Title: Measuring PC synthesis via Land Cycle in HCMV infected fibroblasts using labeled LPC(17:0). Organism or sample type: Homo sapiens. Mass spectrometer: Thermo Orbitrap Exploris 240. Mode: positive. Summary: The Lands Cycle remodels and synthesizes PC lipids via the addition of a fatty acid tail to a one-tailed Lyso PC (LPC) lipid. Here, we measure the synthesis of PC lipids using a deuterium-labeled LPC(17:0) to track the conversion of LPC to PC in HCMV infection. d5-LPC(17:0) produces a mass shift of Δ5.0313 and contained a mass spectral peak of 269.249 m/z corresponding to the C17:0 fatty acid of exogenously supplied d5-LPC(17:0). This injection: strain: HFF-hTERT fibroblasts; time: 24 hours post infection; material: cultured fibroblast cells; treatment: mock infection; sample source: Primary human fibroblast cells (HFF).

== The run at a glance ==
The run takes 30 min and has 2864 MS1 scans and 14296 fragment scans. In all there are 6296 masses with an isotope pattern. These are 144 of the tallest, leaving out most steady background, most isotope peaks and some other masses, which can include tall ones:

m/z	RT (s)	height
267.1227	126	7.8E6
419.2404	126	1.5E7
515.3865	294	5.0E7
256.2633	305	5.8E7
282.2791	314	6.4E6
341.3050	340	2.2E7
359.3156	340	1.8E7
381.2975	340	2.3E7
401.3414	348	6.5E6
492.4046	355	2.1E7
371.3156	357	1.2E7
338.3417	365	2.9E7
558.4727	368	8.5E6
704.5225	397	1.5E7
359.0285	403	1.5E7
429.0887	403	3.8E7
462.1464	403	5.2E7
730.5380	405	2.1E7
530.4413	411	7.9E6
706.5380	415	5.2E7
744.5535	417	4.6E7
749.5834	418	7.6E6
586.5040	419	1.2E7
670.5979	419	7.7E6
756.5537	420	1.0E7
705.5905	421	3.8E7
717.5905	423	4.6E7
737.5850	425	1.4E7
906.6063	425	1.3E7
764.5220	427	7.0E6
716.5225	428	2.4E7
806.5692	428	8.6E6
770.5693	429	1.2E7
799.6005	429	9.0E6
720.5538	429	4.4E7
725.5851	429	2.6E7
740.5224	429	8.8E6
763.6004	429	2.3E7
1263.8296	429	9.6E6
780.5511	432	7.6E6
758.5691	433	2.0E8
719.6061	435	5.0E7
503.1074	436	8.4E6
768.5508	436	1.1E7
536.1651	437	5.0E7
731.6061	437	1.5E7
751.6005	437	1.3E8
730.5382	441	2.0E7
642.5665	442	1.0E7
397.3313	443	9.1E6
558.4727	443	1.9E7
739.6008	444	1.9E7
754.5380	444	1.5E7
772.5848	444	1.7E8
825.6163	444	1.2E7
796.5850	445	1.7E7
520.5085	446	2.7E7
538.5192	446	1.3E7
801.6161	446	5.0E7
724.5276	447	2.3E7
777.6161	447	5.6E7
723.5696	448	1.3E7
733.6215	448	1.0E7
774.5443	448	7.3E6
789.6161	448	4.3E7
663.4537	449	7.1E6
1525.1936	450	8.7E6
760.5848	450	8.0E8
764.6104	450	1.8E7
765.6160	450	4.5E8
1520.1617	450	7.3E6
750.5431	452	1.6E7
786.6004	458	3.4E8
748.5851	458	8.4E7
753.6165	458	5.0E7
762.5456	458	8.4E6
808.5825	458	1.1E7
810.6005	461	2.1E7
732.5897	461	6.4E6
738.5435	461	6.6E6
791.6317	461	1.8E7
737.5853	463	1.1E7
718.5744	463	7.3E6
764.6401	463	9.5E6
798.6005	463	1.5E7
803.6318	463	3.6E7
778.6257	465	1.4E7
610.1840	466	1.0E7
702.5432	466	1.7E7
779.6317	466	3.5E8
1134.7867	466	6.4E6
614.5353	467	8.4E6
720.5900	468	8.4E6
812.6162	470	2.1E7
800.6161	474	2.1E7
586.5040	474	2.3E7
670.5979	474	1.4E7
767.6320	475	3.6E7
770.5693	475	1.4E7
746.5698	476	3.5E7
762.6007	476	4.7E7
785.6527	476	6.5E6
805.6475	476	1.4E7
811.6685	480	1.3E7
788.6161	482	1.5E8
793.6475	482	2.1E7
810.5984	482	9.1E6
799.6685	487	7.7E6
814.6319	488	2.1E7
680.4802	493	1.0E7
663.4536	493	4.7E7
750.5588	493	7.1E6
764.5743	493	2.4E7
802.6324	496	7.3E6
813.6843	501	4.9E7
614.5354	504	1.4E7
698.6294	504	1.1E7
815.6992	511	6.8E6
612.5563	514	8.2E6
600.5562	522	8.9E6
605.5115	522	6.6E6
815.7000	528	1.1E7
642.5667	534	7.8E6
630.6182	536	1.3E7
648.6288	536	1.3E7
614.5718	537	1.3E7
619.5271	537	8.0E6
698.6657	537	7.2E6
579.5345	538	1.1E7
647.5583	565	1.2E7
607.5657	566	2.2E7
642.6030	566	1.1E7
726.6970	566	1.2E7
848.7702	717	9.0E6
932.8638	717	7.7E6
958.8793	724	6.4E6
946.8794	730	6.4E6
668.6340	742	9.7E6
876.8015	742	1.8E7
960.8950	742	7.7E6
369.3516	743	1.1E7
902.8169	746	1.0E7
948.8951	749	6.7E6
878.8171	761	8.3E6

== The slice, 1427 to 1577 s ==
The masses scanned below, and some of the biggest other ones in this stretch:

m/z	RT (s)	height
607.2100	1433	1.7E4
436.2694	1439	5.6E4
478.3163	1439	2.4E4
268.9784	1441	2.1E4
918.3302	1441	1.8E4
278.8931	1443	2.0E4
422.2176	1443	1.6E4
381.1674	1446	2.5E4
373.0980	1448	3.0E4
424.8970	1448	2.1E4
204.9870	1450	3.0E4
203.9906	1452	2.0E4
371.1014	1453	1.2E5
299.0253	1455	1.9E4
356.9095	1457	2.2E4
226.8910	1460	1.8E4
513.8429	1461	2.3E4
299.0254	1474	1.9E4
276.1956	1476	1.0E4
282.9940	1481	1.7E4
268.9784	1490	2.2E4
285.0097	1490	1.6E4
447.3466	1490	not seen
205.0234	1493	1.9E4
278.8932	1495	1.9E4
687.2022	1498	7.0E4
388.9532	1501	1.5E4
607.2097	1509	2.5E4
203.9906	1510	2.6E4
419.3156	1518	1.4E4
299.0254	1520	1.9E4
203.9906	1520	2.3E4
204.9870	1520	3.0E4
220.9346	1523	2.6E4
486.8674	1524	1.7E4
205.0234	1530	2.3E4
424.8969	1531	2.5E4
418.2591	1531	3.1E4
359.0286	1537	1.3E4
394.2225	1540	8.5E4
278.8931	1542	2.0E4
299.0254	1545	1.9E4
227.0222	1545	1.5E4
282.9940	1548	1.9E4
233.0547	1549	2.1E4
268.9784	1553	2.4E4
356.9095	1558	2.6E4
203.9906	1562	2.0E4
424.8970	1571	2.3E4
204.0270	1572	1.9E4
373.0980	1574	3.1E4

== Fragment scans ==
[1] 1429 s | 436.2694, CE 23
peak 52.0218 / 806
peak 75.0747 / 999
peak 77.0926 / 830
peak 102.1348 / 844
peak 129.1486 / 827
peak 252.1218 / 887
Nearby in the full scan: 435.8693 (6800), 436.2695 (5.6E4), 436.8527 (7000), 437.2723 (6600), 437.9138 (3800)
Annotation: Best ion formula, uncertain: C24H38NO6+. Another ion of the same compound would help confirm this. Some main peaks are unassigned, so the spectrum may be mixed.

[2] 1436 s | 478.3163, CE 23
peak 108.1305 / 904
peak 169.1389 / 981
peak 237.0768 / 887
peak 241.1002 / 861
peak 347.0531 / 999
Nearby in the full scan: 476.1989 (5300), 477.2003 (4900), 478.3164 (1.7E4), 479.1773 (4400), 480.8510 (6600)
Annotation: Best ion formula, uncertain: C27H44NO6+. Some main peaks are unassigned, so the spectrum may be mixed.

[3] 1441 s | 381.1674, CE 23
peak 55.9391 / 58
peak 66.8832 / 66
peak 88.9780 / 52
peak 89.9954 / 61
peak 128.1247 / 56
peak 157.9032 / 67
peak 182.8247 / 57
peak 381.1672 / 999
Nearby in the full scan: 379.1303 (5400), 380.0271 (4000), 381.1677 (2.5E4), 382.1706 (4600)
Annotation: Best ion formula, uncertain: C21H26NaO5+.

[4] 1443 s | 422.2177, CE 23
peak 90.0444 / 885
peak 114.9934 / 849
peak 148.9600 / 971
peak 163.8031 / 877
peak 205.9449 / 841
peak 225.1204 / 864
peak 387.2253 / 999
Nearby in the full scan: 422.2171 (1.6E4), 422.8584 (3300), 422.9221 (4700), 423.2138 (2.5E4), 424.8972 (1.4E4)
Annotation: Best ion formula, uncertain: C22H32NO7+. Another ion of the same compound would help confirm this. Some main peaks are unassigned, so the spectrum may be mixed.

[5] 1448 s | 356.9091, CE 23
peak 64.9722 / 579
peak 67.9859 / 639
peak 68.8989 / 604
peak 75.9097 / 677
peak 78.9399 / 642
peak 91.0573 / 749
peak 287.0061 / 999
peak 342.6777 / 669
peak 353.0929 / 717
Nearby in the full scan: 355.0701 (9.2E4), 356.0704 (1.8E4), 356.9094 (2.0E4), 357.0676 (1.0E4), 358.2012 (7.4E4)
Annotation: Likely inorganic or metal-containing ion.

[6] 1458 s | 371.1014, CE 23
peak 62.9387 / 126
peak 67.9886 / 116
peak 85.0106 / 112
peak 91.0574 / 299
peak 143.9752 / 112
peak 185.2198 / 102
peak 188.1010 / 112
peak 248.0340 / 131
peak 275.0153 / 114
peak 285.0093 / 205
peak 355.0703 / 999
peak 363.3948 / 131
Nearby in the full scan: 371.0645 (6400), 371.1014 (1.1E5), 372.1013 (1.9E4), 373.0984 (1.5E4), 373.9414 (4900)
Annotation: Likely siloxane background ion. This scan alone may not settle the call.

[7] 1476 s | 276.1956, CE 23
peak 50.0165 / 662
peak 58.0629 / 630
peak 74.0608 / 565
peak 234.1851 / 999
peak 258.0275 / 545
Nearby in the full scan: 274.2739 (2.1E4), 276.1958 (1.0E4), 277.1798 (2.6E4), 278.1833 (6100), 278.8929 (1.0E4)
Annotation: Best ion formula, uncertain: C17H26NO2+.

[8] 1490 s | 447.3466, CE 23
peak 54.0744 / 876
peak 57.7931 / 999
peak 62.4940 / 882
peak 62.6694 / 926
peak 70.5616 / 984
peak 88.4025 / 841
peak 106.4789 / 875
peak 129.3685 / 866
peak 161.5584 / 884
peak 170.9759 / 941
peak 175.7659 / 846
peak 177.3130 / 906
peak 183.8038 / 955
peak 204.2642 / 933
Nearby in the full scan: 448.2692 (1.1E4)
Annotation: Best ion formula, uncertain: C28H47O4+. Some main peaks are unassigned, so the spectrum may be mixed.

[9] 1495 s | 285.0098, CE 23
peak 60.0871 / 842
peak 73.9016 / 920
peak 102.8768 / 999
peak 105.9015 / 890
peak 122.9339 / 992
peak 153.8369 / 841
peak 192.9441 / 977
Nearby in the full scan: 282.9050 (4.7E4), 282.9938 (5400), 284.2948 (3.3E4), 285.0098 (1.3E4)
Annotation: Likely inorganic or metal-containing ion.

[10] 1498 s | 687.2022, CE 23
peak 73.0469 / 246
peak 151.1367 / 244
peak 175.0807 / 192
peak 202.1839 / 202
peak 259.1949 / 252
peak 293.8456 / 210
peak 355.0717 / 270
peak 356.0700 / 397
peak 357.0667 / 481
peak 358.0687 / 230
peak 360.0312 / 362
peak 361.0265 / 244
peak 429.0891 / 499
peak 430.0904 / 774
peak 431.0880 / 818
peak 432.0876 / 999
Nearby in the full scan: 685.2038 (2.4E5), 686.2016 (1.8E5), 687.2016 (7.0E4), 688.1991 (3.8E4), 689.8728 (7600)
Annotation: Candidate ion formulas, none certain: C40H30F3N4O2S+, score 0.08.

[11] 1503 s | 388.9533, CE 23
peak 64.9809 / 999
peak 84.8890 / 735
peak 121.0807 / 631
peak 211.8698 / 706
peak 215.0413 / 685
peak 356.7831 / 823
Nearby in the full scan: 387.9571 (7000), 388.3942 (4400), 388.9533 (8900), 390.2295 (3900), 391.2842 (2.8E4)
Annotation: Likely inorganic or metal-containing ion.

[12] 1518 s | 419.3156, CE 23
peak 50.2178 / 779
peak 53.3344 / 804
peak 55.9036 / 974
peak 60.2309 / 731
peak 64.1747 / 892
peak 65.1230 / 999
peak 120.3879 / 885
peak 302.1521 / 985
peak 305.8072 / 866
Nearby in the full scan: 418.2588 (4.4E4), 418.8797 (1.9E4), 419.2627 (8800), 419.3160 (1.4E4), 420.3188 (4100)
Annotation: Best ion formula, uncertain: C26H43O4+. Some main peaks are unassigned, so the spectrum may be mixed. The spectrum may be mixed.

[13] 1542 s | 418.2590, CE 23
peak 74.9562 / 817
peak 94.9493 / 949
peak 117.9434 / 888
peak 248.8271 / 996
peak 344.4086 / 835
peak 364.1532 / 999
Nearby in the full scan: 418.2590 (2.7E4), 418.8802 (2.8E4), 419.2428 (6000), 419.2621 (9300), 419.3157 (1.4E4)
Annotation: Best ion formula, uncertain: C24H36NO5+. Another ion of the same compound would help confirm this. Some main peaks are unassigned, so the spectrum may be mixed. The spectrum may be mixed.

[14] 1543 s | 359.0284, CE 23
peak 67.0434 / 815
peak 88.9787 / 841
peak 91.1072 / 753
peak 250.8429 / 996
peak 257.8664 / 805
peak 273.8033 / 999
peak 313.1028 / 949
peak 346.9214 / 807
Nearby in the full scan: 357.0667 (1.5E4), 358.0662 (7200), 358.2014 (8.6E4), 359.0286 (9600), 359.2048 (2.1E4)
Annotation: Likely inorganic or metal-containing ion. The spectrum may be mixed.

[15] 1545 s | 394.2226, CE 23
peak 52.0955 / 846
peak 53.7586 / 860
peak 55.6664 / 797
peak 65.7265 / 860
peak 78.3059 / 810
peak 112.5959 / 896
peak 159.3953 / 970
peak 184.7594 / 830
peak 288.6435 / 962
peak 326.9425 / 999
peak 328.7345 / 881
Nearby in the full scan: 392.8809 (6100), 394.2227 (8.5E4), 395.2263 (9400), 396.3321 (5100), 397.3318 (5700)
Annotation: Best ion formula, uncertain: C21H32NO6+. Another ion of the same compound would help confirm this. Some main peaks are unassigned, so the spectrum may be mixed.

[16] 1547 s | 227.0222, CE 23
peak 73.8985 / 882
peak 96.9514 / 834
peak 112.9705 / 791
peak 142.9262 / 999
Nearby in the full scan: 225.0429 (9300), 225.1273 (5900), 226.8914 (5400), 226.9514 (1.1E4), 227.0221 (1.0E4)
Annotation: Likely inorganic or metal-containing ion. The spectrum may be mixed.

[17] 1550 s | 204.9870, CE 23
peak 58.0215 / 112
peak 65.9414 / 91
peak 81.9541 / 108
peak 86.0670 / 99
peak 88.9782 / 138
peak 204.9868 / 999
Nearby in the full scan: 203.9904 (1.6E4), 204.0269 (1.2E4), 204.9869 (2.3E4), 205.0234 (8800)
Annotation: Likely inorganic or metal-containing ion.

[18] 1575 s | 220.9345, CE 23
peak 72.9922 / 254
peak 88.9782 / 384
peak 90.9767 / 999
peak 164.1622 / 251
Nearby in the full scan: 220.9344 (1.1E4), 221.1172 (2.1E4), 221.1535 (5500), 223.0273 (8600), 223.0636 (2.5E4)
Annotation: Likely inorganic or metal-containing ion. The spectrum may be mixed.

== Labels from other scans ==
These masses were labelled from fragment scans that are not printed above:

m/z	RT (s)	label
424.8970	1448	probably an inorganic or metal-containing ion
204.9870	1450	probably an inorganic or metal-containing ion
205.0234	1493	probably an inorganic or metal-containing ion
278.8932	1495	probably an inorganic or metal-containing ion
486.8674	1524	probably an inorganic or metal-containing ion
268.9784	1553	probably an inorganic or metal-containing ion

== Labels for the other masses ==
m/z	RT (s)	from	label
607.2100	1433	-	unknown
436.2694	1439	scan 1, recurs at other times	tentatively C24H38NO6+ (the spectrum may be mixed) (perhaps background, or a peak's tail)
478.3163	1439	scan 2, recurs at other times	tentatively C27H44NO6+ (the spectrum may be mixed) (perhaps background, or a peak's tail)
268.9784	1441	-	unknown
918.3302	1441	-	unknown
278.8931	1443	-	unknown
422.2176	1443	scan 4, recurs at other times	tentatively C22H32NO7+ (the spectrum may be mixed) (perhaps background, or a peak's tail)
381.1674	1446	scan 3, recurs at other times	tentatively C21H26NaO5+ (perhaps background, or a peak's tail)
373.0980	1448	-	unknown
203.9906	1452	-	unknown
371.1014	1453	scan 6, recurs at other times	probably a siloxane background ion (perhaps background, or a peak's tail)
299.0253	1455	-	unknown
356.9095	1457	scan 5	probably an inorganic or metal-containing ion
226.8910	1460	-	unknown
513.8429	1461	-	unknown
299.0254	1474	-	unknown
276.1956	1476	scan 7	tentatively C17H26NO2+
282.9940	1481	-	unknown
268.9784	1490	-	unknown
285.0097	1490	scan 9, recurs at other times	probably an inorganic or metal-containing ion (perhaps background, or a peak's tail)
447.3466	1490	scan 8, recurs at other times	tentatively C28H47O4+ (the spectrum may be mixed) (not in the survey scan, so doubtful) (perhaps background, or a peak's tail)
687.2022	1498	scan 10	unknown
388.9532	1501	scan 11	probably an inorganic or metal-containing ion
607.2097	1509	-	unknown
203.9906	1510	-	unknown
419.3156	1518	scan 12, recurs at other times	tentatively C26H43O4+ (the spectrum may be mixed) (perhaps background, or a peak's tail)
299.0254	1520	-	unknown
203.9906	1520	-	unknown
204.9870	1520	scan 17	probably an inorganic or metal-containing ion
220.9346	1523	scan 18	probably an inorganic or metal-containing ion
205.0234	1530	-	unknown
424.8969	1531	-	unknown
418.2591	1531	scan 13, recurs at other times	tentatively C24H36NO5+ (the spectrum may be mixed) (perhaps background, or a peak's tail)
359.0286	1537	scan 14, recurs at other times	probably an inorganic or metal-containing ion (perhaps background, or a peak's tail)
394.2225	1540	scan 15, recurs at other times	tentatively C21H32NO6+ (the spectrum may be mixed) (perhaps background, or a peak's tail)
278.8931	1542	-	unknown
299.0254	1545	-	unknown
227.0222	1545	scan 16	probably an inorganic or metal-containing ion
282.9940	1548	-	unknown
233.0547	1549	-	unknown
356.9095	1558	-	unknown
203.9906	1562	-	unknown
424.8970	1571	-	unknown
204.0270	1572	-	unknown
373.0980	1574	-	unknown